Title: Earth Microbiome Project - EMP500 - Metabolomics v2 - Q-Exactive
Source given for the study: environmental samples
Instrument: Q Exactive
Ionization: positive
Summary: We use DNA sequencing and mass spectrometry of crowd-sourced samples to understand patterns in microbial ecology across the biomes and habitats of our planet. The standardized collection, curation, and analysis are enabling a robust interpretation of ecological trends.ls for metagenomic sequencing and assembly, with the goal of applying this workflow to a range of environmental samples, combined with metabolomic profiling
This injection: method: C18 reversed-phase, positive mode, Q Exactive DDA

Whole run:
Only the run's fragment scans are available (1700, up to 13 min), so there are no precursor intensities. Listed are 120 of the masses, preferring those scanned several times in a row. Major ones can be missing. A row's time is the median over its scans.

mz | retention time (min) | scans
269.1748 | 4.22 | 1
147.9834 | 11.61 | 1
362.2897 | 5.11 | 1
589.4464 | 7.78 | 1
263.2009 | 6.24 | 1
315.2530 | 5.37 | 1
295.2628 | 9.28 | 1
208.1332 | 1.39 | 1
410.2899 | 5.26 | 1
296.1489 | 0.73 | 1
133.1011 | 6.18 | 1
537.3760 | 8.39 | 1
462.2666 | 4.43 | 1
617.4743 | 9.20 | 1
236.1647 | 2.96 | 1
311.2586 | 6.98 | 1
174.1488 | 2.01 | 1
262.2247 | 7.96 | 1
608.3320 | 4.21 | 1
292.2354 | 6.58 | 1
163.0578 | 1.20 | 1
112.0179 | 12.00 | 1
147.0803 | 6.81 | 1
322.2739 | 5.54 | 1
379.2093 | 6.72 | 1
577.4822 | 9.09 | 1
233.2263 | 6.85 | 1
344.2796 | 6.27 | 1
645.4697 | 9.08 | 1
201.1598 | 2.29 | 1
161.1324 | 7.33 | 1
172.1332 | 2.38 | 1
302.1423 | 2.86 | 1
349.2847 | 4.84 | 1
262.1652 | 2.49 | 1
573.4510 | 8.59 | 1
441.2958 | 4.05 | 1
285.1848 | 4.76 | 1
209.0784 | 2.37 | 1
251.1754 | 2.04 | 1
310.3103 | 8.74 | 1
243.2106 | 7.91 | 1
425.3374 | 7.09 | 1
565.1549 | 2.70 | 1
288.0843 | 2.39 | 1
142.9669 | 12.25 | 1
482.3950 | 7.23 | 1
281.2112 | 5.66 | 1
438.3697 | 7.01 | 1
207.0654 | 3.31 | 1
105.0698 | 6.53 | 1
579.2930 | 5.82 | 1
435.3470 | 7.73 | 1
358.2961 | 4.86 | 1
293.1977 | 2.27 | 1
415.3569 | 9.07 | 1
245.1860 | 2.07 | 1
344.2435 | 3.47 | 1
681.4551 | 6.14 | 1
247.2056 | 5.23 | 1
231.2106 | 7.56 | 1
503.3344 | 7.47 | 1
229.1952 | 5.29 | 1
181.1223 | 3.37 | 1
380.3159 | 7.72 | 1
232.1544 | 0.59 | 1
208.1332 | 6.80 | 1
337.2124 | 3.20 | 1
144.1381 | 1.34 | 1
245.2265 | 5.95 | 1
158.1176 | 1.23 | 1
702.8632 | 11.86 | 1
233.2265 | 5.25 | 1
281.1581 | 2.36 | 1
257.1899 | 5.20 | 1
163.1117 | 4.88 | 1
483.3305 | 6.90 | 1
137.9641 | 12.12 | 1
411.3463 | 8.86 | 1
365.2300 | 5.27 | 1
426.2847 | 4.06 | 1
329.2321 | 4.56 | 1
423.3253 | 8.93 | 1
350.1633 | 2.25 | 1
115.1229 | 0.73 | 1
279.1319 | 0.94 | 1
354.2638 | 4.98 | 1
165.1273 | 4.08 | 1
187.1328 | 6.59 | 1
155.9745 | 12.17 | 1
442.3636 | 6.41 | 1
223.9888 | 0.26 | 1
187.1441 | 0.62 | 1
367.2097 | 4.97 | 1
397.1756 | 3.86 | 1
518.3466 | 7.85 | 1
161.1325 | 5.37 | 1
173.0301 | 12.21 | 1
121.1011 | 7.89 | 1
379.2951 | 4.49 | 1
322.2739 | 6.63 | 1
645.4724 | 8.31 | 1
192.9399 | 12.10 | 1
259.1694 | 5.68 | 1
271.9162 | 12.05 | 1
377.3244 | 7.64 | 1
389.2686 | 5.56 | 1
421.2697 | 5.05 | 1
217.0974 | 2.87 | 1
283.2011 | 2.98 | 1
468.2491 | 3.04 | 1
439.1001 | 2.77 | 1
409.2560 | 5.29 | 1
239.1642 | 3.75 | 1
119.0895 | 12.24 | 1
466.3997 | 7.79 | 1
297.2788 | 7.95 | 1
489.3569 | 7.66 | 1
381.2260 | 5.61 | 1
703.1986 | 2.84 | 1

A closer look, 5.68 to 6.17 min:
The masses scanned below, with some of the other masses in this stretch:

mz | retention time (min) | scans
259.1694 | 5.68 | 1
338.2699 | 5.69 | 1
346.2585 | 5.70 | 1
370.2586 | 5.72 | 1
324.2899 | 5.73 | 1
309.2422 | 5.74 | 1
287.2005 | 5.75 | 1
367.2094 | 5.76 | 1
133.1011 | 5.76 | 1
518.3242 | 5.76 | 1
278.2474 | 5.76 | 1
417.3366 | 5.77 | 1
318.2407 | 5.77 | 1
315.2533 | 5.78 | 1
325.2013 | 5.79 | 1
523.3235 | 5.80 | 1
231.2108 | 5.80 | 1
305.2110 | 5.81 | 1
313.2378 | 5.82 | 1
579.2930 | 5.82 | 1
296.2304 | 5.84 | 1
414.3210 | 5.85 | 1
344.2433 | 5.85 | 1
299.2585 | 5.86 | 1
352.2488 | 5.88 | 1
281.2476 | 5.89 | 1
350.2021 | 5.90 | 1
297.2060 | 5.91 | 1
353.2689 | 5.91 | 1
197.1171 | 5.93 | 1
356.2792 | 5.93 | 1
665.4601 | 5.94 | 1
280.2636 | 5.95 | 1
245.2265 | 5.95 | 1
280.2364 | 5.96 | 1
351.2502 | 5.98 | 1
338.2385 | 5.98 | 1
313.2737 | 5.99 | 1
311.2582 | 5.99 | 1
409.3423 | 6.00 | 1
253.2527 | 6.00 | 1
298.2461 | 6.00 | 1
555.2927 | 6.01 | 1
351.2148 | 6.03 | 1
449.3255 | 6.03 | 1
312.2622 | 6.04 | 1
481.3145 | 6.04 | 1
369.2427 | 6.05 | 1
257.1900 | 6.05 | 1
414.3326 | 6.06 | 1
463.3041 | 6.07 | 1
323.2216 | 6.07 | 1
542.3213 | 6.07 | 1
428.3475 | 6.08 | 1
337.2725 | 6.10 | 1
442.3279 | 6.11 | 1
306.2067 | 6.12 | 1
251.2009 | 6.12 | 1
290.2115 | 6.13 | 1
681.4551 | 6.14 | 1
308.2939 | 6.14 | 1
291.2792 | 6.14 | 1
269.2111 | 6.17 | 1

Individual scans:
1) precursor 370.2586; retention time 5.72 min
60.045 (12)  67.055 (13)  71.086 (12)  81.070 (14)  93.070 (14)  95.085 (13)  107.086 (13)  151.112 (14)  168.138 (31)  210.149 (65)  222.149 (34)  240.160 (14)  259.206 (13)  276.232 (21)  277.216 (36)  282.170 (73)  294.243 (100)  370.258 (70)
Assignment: Best ion formula, uncertain: C20H36NO5+.
Peaks: m/z 60.045 C2H6NO+ | m/z 67.055 C5H7+ | m/z 71.086 C5H11+ | m/z 81.070 C6H9+ | m/z 93.070 C7H9+ | m/z 95.085 C7H11+ | m/z 107.086 C8H11+ | m/z 151.112 C10H15O+ | m/z 168.138 C10H18NO+ | m/z 210.149 C12H20NO2+ loss of C8H16O3 | m/z 222.149 C13H20NO2+ loss of C7H16O3 | m/z 240.160 C13H22NO3+ loss of C7H14O2 | m/z 259.206 C18H27O+ | m/z 276.232 C18H30NO+ loss of C2H6O4 | m/z 277.216 C18H29O2+ loss of C2H7NO3 | m/z 282.170 C15H24NO4+ loss of C5H12O | m/z 294.243 C18H32NO2+ loss of C2H4O3 | m/z 370.258 precursor

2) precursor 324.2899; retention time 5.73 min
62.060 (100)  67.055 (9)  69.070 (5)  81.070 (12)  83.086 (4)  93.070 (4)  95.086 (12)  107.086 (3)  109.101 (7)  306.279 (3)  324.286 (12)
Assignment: Lipid NAE 18:2 (C20H37NO2, [M+H]+); chains and positions are not fixed.
Peaks: m/z 62.060 C2H8NO+ | m/z 67.055 C5H7+ | m/z 69.070 C5H9+ | m/z 81.070 C6H9+ | m/z 83.086 C6H11+ | m/z 95.086 C7H11+ | m/z 109.101 C8H13+ | m/z 324.286 precursor

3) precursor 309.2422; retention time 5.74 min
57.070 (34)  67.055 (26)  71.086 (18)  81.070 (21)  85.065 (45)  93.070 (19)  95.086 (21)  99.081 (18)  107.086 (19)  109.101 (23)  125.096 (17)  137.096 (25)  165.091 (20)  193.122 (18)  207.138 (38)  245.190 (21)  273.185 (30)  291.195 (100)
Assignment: Best ion formula, uncertain: C19H33O3+.
Peaks: m/z 57.070 C4H9+ | m/z 67.055 C5H7+ | m/z 71.086 C5H11+ | m/z 81.070 C6H9+ | m/z 85.065 C5H9O+ | m/z 93.070 C7H9+ | m/z 95.086 C7H11+ | m/z 99.081 C6H11O+ | m/z 107.086 C8H11+ | m/z 109.101 C8H13+ | m/z 125.096 C8H13O+ loss of C11H20O2 | m/z 137.096 C9H13O+ loss of C10H20O2 | m/z 165.091 C10H13O2+ loss of C9H20O | m/z 193.122 C12H17O2+ loss of C7H16O | m/z 207.138 C13H19O2+ loss of C6H14O | m/z 245.190 C17H25O+

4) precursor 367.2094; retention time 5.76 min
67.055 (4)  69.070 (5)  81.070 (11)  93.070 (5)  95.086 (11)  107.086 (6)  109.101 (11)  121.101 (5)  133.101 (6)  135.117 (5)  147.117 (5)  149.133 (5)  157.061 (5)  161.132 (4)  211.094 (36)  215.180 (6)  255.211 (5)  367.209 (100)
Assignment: Best ion formula, uncertain: C18H32NaO6+.
Peaks: m/z 67.055 C5H7+ | m/z 69.070 C5H9+ | m/z 81.070 C6H9+ | m/z 93.070 C7H9+ | m/z 95.086 C7H11+ | m/z 107.086 C8H11+ | m/z 109.101 C8H13+ | m/z 135.117 C10H15+ | m/z 147.117 C11H15+ | m/z 149.133 C11H17+ | m/z 161.132 C12H17+ | m/z 211.094 C9H16NaO4+ loss of C9H16O2 | m/z 215.180 C16H23+ | m/z 367.209 precursor

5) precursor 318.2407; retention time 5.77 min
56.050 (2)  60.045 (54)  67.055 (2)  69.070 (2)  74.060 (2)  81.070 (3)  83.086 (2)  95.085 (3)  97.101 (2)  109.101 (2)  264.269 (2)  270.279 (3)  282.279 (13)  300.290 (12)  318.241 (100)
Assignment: Small ions: 95.085 C7H11+, 60.045 C2H6NO+.

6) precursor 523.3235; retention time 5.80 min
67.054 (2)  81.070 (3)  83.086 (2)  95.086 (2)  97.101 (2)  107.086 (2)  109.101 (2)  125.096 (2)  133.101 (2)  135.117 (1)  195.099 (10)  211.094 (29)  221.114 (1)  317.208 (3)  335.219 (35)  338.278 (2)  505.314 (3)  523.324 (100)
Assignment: C27H48NaO8+; most likely C27H48O8 as [M+Na]+. No structure assigned.
Peaks: m/z 67.054 C5H7+ | m/z 81.070 C6H9+ | m/z 83.086 C6H11+ | m/z 95.086 C7H11+ | m/z 97.101 C7H13+ | m/z 107.086 C8H11+ | m/z 109.101 C8H13+ | m/z 125.096 C8H13O+ | m/z 135.117 C10H15+ | m/z 195.099 C9H16NaO3+ | m/z 211.094 C9H16NaO4+ | m/z 221.114 C11H18NaO3+ | m/z 317.208 C18H30NaO3+ | m/z 335.219 C18H32NaO4+ loss of C9H16O4 | m/z 505.314 C27H46NaO7+ loss of H2O | m/z 523.324 precursor

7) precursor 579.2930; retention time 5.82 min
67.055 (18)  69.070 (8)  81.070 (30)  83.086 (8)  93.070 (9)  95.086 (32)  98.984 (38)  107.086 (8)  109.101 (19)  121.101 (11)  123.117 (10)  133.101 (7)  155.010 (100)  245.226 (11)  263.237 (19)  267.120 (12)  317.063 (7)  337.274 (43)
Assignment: Best ion formula, uncertain: C27H48O11P+.
Peaks: m/z 67.055 C5H7+ | m/z 69.070 C5H9+ | m/z 81.070 C6H9+ | m/z 83.086 C6H11+ | m/z 93.070 C7H9+ | m/z 95.086 C7H11+ | m/z 98.984 H4O4P+ | m/z 107.086 C8H11+ | m/z 109.101 C8H13+ | m/z 123.117 C9H15+ | m/z 155.010 C3H8O5P+ | m/z 245.226 C18H29+ | m/z 263.237 C18H31O+ | m/z 317.063 C9H18O10P+ | m/z 337.274 C21H37O3+

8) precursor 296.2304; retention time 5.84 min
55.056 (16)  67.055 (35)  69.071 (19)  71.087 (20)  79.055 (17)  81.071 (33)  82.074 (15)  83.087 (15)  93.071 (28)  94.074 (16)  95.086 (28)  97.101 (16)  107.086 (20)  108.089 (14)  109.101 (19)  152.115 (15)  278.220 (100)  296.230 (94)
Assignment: Ion formula C18H31O3+; adduct and structure open. What was isolated is the M+1 isotope of that ion.

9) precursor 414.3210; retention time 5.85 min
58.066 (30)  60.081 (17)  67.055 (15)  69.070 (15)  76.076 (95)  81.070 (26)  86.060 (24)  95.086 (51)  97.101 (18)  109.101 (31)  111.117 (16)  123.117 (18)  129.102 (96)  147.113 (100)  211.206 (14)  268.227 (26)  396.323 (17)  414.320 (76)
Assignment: Ion formula C23H44NO5+; adduct and structure open. This scan alone may not settle the call.
Peaks: m/z 58.066 C3H8N+ | m/z 60.081 C3H10N+ | m/z 67.055 C5H7+ | m/z 69.070 C5H9+ | m/z 76.076 C3H10NO+ | m/z 81.070 C6H9+ | m/z 86.060 C4H8NO+ | m/z 95.086 C7H11+ | m/z 97.101 C7H13+ | m/z 109.101 C8H13+ | m/z 111.117 C8H15+ | m/z 123.117 C9H15+ | m/z 211.206 C14H27O+ | m/z 268.227 C16H30NO2+ loss of C7H14O3 | m/z 414.320 precursor

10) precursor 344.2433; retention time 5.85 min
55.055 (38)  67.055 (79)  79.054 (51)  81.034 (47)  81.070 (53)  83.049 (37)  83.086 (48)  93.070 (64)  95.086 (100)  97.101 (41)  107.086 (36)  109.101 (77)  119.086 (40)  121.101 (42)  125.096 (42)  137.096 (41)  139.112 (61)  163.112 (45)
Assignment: Tentatively the lipid FA 18:3;O3 (C18H30O5, [M+NH4]+).
Peaks: m/z 55.055 C4H7+ | m/z 67.055 C5H7+ | m/z 79.054 C6H7+ | m/z 81.034 C5H5O+ | m/z 81.070 C6H9+ | m/z 83.049 C5H7O+ | m/z 83.086 C6H11+ | m/z 93.070 C7H9+ | m/z 95.086 C7H11+ | m/z 97.101 C7H13+ | m/z 107.086 C8H11+ | m/z 109.101 C8H13+ | m/z 119.086 C9H11+ | m/z 125.096 C8H13O+ | m/z 137.096 C9H13O+ | m/z 139.112 C9H15O+ | m/z 163.112 C11H15O+

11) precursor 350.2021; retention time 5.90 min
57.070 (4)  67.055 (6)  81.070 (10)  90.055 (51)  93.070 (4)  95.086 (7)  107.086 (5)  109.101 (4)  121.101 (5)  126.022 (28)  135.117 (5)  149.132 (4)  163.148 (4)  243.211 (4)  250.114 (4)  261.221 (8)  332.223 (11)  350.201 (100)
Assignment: Small ions: 149.132 C11H17+, 135.117 C10H15+, 109.101 C8H13+, 107.086 C8H11+, 95.086 C7H11+, 93.070 C7H9+, 90.055 C3H8NO2+, 81.070 C6H9+, 67.055 C5H7+.

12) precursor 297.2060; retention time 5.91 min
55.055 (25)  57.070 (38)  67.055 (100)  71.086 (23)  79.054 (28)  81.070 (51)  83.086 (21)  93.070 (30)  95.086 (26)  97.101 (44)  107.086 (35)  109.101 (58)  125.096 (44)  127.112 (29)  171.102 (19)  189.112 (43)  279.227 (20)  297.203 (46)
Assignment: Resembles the [M+H]+ spectrum of FA 18:3;O (m/z 295.2268); the precursor differs by +O -CH2. Likely C17H28O4, observed as [M+H]+. The formula is firmer than the structure.
Peaks: m/z 55.055 C4H7+ | m/z 57.070 C4H9+ | m/z 67.055 C5H7+ | m/z 71.086 C5H11+ | m/z 79.054 C6H7+ | m/z 81.070 C6H9+ | m/z 83.086 C6H11+ | m/z 93.070 C7H9+ | m/z 95.086 C7H11+ | m/z 97.101 C7H13+ | m/z 107.086 C8H11+ loss of C9H18O4 | m/z 109.101 C8H13+ loss of C9H16O4 | m/z 125.096 C8H13O+ loss of C9H16O3 | m/z 297.203 precursor

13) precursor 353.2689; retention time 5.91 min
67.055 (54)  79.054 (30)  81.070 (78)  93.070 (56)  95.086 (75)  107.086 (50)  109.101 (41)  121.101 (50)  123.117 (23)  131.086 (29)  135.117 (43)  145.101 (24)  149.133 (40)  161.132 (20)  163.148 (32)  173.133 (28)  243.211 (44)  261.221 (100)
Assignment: Tentatively the lipid MG 18:3 (C21H36O4, [M+H]+).
Peaks: m/z 67.055 C5H7+ | m/z 79.054 C6H7+ | m/z 81.070 C6H9+ | m/z 93.070 C7H9+ | m/z 95.086 C7H11+ | m/z 107.086 C8H11+ | m/z 109.101 C8H13+ | m/z 123.117 C9H15+ | m/z 131.086 C10H11+ | m/z 135.117 C10H15+ | m/z 145.101 C11H13+ | m/z 149.133 C11H17+ | m/z 161.132 C12H17+ loss of C9H20O4 | m/z 163.148 C12H19+ loss of C9H18O4 | m/z 173.133 C13H17+ | m/z 243.211 C18H27+ | m/z 261.221 C18H29O+ loss of C3H8O3

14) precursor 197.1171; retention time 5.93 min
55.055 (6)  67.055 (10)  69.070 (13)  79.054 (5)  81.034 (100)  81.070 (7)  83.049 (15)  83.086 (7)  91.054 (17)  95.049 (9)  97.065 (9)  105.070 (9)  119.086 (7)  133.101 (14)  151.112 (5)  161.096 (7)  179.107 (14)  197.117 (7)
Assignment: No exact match. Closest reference: Dihydrojasmonic Acid, CCCCCC1C(=O)CCC1CC(=O)O ([M+H-H2O]+ 195.1380), shifted by +1.9793 (+O -CH2). Ion formula C11H17O3+. The formula is firmer than the structure.
Peaks: m/z 55.055 C4H7+ loss of C7H10O3 | m/z 67.055 C5H7+ loss of C6H10O3 | m/z 69.070 C5H9+ loss of C6H8O3 | m/z 79.054 C6H7+ loss of C5H10O3 | m/z 81.034 C5H5O+ loss of C6H12O2 | m/z 81.070 C6H9+ loss of C5H8O3 | m/z 83.049 C5H7O+ loss of C6H10O2 | m/z 83.086 C6H11+ loss of C5H6O3 | m/z 91.054 C7H7+ loss of C4H10O3 | m/z 95.049 C6H7O+ loss of C5H10O2 | m/z 97.065 C6H9O+ loss of C5H8O2 | m/z 105.070 C8H9+ loss of C3H8O3 | m/z 119.086 C9H11+ loss of C2H6O3 | m/z 151.112 C10H15O+ loss of CH2O2 | m/z 161.096 C11H13O+ loss of 2 H2O | m/z 179.107 C11H15O2+ loss of H2O | m/z 197.117 precursor

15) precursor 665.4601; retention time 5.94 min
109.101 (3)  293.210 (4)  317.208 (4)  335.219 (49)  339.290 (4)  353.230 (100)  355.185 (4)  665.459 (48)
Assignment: C36H66NaO9+; most likely C36H66O9 as [M+Na]+. No structure assigned.
Peaks: m/z 317.208 C18H30NaO3+ | m/z 335.219 C18H32NaO4+ | m/z 339.290 C21H39O3+ | m/z 353.230 C18H34NaO5+ | m/z 665.459 precursor

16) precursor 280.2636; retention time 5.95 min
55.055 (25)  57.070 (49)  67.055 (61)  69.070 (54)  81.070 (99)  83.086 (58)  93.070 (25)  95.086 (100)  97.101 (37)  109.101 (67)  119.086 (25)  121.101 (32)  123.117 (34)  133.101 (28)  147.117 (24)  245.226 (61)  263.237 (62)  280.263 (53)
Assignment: Ion formula C18H34NO+; adduct and structure open.
Peaks: m/z 55.055 C4H7+ | m/z 57.070 C4H9+ | m/z 67.055 C5H7+ | m/z 69.070 C5H9+ | m/z 81.070 C6H9+ loss of C12H25NO | m/z 83.086 C6H11+ loss of C12H23NO | m/z 93.070 C7H9+ loss of C11H25NO | m/z 95.086 C7H11+ loss of C11H23NO | m/z 97.101 C7H13+ loss of C11H21NO | m/z 109.101 C8H13+ loss of C10H21NO | m/z 119.086 C9H11+ | m/z 123.117 C9H15+ loss of C9H19NO | m/z 147.117 C11H15+ | m/z 245.226 C18H29+ loss of H2O + NH3 | m/z 263.237 C18H31O+ loss of NH3 | m/z 280.263 precursor

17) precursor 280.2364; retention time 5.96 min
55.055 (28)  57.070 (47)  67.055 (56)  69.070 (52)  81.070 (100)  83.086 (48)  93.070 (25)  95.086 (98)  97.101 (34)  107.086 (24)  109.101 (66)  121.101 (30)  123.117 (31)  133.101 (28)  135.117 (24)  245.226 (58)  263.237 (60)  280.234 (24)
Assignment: Small ions: 135.117 C10H15+, 123.117 C9H15+, 109.101 C8H13+, 107.086 C8H11+, 97.101 C7H13+, 95.086 C7H11+, 93.070 C7H9+, 83.086 C6H11+, 69.070 C5H9+, 67.055 C5H7+, 57.070 C4H9+, 55.055 C4H7+.

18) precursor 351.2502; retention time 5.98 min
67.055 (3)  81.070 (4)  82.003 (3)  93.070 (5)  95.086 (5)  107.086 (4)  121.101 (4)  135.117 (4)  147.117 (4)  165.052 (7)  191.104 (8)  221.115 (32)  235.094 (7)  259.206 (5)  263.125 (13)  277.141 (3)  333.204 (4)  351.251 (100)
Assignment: Small ions: 147.117 C11H15+, 135.117 C10H15+, 107.086 C8H11+, 95.086 C7H11+, 93.070 C7H9+, 81.070 C6H9+, 67.055 C5H7+.

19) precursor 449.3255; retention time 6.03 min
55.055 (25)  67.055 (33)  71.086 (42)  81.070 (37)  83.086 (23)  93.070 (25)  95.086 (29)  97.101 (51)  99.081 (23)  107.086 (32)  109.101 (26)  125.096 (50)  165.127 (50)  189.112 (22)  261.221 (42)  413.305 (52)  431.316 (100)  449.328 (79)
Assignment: Ion formula C27H45O5+; adduct and structure open.
Peaks: m/z 55.055 C4H7+ | m/z 67.055 C5H7+ | m/z 71.086 C5H11+ | m/z 81.070 C6H9+ | m/z 83.086 C6H11+ | m/z 93.070 C7H9+ | m/z 95.086 C7H11+ | m/z 97.101 C7H13+ | m/z 99.081 C6H11O+ | m/z 107.086 C8H11+ | m/z 109.101 C8H13+ | m/z 125.096 C8H13O+ | m/z 165.127 C11H17O+ | m/z 189.112 C9H17O4+ | m/z 261.221 C18H29O+ loss of C9H16O4 | m/z 413.305 C27H41O3+ loss of 2 H2O | m/z 431.316 C27H43O4+ loss of H2O | m/z 449.328 precursor

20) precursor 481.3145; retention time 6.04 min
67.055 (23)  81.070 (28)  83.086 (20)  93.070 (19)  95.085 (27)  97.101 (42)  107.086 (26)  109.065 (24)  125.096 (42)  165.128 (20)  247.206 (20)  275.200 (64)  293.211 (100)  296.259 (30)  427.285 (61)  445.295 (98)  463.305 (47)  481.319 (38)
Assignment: Ion formula C27H45O7+; adduct and structure open.
Peaks: m/z 67.055 C5H7+ | m/z 81.070 C6H9+ | m/z 83.086 C6H11+ | m/z 93.070 C7H9+ | m/z 95.085 C7H11+ | m/z 97.101 C7H13+ | m/z 107.086 C8H11+ | m/z 109.065 C7H9O+ | m/z 125.096 C8H13O+ | m/z 165.128 C11H17O+ | m/z 247.206 C17H27O+ | m/z 275.200 C18H27O2+ | m/z 293.211 C18H29O3+ loss of C9H16O4 | m/z 427.285 C27H39O4+ loss of 3 H2O | m/z 445.295 C27H41O5+ loss of 2 H2O | m/z 463.305 C27H43O6+ loss of H2O | m/z 481.319 precursor

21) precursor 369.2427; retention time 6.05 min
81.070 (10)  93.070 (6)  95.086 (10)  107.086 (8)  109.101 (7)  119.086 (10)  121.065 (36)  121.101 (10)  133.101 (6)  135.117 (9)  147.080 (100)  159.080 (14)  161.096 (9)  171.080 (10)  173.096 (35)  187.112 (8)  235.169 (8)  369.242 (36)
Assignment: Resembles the [M+H]+ spectrum of testolactone (CC12CCC3C(CC=C4CC(=O)C=CC43C)C1CCC(=O)O2, m/z 301.1798); the precursor differs by +C5H8. So [M+H]+ of C24H32O3. The scaffold is a hypothesis.
Peaks: m/z 81.070 C6H9+ | m/z 93.070 C7H9+ | m/z 95.086 C7H11+ | m/z 107.086 C8H11+ | m/z 119.086 C9H11+ | m/z 121.065 C8H9O+ | m/z 147.080 C10H11O+ | m/z 159.080 C11H11O+ | m/z 161.096 C11H13O+ | m/z 171.080 C12H11O+ loss of C12H22O2 | m/z 173.096 C12H13O+ loss of C12H20O2 | m/z 187.112 C13H15O+ loss of C11H18O2 | m/z 235.169 C15H23O2+ loss of C9H10O | m/z 369.242 precursor

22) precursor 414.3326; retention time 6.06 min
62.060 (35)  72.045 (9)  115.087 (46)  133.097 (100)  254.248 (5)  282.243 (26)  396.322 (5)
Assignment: Best ion formula, uncertain: C22H44N3O4+.
Peaks: m/z 62.060 C2H8NO+ | m/z 72.045 C3H6NO+ | m/z 115.087 C5H11N2O+ | m/z 254.248 C16H32NO+ loss of C6H12N2O3 | m/z 282.243 C17H32NO2+ loss of C5H12N2O2 | m/z 396.322 C22H42N3O3+ loss of H2O

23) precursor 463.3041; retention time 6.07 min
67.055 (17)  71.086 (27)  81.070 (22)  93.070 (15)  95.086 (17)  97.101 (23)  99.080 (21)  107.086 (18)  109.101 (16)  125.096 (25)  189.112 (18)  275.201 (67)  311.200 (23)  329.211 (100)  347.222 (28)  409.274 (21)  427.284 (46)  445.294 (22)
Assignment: Best ion formula, uncertain: C27H43O6+.
Peaks: m/z 67.055 C5H7+ | m/z 71.086 C5H11+ | m/z 81.070 C6H9+ | m/z 93.070 C7H9+ | m/z 95.086 C7H11+ | m/z 97.101 C7H13+ | m/z 99.080 C6H11O+ | m/z 107.086 C8H11+ | m/z 109.101 C8H13+ | m/z 125.096 C8H13O+ | m/z 189.112 C9H17O4+ | m/z 275.201 C18H27O2+ loss of C9H16O4 | m/z 329.211 C21H29O3+ loss of C6H14O3 | m/z 347.222 C21H31O4+ loss of C6H12O2 | m/z 409.274 C27H37O3+ loss of 3 H2O | m/z 427.284 C27H39O4+ loss of 2 H2O | m/z 445.294 C27H41O5+ loss of H2O

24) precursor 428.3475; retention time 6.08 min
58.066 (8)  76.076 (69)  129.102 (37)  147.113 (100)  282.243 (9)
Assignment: Ion C23H46N3O4+; neutral C23H45N3O4, RDBE 3; structure open.
Peaks: m/z 58.066 C3H8N+ | m/z 76.076 C3H10NO+ | m/z 129.102 C6H13N2O+ | m/z 147.113 C6H15N2O2+ | m/z 282.243 C17H32NO2+ loss of C6H14N2O2

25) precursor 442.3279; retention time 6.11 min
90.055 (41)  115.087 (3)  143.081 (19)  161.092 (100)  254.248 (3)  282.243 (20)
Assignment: Best ion formula, uncertain: C23H44N3O5+.
Peaks: m/z 90.055 C3H8NO2+ | m/z 143.081 C6H11N2O2+ | m/z 161.092 C6H13N2O3+ | m/z 282.243 C17H32NO2+ loss of C6H12N2O3

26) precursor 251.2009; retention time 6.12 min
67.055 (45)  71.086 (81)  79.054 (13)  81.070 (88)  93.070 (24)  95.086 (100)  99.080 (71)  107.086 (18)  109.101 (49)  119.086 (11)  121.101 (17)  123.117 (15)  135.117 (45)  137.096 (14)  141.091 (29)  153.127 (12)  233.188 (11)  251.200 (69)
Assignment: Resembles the [M+H-H2O]+ spectrum of FA 18:2;O (m/z 279.2319); the precursor differs by -C2H4. That gives C16H27O2+. Treat the relationship as a lead only.
Peaks: m/z 67.055 C5H7+ loss of C11H20O2 | m/z 71.086 C5H11+ loss of C11H16O2 | m/z 79.054 C6H7+ loss of C10H20O2 | m/z 81.070 C6H9+ loss of C10H18O2 | m/z 93.070 C7H9+ loss of C9H18O2 | m/z 95.086 C7H11+ loss of C9H16O2 | m/z 99.080 C6H11O+ loss of C10H16O | m/z 107.086 C8H11+ loss of C8H16O2 | m/z 109.101 C8H13+ loss of C8H14O2 | m/z 119.086 C9H11+ loss of C7H16O2 | m/z 123.117 C9H15+ loss of C7H12O2 | m/z 135.117 C10H15+ loss of C6H12O2 | m/z 137.096 C9H13O+ loss of C7H14O | m/z 153.127 C10H17O+ loss of C6H10O | m/z 251.200 precursor

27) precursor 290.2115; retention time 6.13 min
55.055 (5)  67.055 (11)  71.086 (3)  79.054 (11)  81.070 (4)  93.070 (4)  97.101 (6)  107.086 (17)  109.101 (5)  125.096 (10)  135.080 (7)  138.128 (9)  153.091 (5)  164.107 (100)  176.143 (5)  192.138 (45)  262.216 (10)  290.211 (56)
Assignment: Ion formula C18H28NO2+; adduct and structure open.
Peaks: m/z 55.055 C4H7+ | m/z 67.055 C5H7+ | m/z 79.054 C6H7+ | m/z 81.070 C6H9+ | m/z 93.070 C7H9+ loss of C11H19NO2 | m/z 97.101 C7H13+ loss of C11H15NO2 | m/z 107.086 C8H11+ loss of C10H17NO2 | m/z 109.101 C8H13+ loss of C10H15NO2 | m/z 125.096 C8H13O+ loss of C10H15NO | m/z 135.080 C9H11O+ loss of C9H17NO | m/z 138.128 C9H16N+ loss of C9H12O2 | m/z 153.091 C9H13O2+ loss of C9H15N | m/z 164.107 C10H14NO+ loss of C8H14O | m/z 176.143 C12H18N+ loss of C6H10O2 | m/z 192.138 C12H18NO+ loss of C6H10O | m/z 262.216 C17H28NO+ loss of CO | m/z 290.211 precursor

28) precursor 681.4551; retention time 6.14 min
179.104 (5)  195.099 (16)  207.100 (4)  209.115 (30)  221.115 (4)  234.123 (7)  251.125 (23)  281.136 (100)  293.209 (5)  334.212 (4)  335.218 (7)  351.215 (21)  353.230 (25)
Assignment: Ranked ion formulas (unconfirmed): C36H66NaO10+, score 0.10.

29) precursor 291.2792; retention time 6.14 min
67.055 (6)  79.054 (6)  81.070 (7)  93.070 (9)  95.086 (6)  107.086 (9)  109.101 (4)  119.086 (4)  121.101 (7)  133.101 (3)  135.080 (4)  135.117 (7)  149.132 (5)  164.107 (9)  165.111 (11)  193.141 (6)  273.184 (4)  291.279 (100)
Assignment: Ion formula C19H35N2+; adduct and structure open. This ion alone may not settle the call.
Peaks: m/z 67.055 C5H7+ | m/z 79.054 C6H7+ | m/z 81.070 C6H9+ | m/z 93.070 C7H9+ loss of C12H26N2 | m/z 95.086 C7H11+ loss of C12H24N2 | m/z 107.086 C8H11+ loss of C11H24N2 | m/z 109.101 C8H13+ loss of C11H22N2 | m/z 119.086 C9H11+ loss of C10H24N2 | m/z 135.117 C10H15+ loss of C9H20N2 | m/z 149.132 C11H17+ loss of C8H18N2 | m/z 291.279 precursor

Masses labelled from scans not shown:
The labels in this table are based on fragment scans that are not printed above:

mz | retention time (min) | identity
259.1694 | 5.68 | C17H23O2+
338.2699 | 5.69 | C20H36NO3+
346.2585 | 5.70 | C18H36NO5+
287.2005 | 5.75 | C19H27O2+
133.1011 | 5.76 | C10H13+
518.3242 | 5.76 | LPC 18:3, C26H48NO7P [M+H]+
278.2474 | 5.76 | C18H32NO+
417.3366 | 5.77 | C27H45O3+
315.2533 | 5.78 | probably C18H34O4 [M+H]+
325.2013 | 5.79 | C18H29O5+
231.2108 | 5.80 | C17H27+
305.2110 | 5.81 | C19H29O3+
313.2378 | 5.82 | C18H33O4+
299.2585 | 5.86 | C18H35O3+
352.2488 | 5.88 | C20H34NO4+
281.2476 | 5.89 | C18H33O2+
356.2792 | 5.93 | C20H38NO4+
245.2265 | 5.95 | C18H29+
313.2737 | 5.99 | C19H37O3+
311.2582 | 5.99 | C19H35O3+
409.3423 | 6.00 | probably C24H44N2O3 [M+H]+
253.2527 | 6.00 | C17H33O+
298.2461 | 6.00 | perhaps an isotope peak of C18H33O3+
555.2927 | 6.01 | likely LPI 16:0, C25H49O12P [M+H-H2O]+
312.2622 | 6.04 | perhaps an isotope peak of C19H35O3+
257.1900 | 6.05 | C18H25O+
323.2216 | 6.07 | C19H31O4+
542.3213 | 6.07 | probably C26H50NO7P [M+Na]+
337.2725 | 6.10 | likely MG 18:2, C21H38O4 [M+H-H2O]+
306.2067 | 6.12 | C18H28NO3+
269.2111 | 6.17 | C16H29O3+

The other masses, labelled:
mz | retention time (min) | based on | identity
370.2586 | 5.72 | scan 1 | tentatively C20H36NO5+
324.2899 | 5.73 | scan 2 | NAE 18:2, C20H37NO2 [M+H]+
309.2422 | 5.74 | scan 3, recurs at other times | tentatively C19H33O3+ (perhaps background, or a peak's tail)
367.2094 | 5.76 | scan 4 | tentatively C18H32NaO6+
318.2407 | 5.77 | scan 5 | unknown
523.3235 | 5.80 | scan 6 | probably C27H48O8 [M+Na]+
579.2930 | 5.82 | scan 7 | tentatively C27H48O11P+
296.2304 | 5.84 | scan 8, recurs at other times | perhaps an isotope peak of C18H31O3+ (perhaps background, or a peak's tail)
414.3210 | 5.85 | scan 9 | probably C23H44NO5+
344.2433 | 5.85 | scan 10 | tentatively FA 18:3;O3, C18H30O5 [M+NH4]+
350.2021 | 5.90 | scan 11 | unknown
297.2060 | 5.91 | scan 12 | probably C17H28O4 [M+H]+
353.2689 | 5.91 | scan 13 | tentatively MG 18:3, C21H36O4 [M+H]+
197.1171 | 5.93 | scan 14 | C11H17O3+
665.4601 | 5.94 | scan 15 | probably C36H66O9 [M+Na]+
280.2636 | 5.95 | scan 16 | C18H34NO+
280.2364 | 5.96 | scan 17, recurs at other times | unknown (perhaps background, or a peak's tail)
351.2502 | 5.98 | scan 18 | unknown
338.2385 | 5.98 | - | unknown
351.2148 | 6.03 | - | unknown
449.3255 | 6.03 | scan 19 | C27H45O5+
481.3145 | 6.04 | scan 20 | C27H45O7+
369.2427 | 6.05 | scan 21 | probably C24H32O3 [M+H]+
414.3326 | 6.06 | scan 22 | tentatively C22H44N3O4+
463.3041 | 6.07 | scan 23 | tentatively C27H43O6+
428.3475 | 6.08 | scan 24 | C23H46N3O4+
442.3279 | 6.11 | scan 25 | tentatively C23H44N3O5+
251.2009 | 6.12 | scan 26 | C16H27O2+
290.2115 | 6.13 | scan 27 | C18H28NO2+
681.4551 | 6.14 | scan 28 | unknown
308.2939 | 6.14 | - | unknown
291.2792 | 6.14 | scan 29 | probably C19H35N2+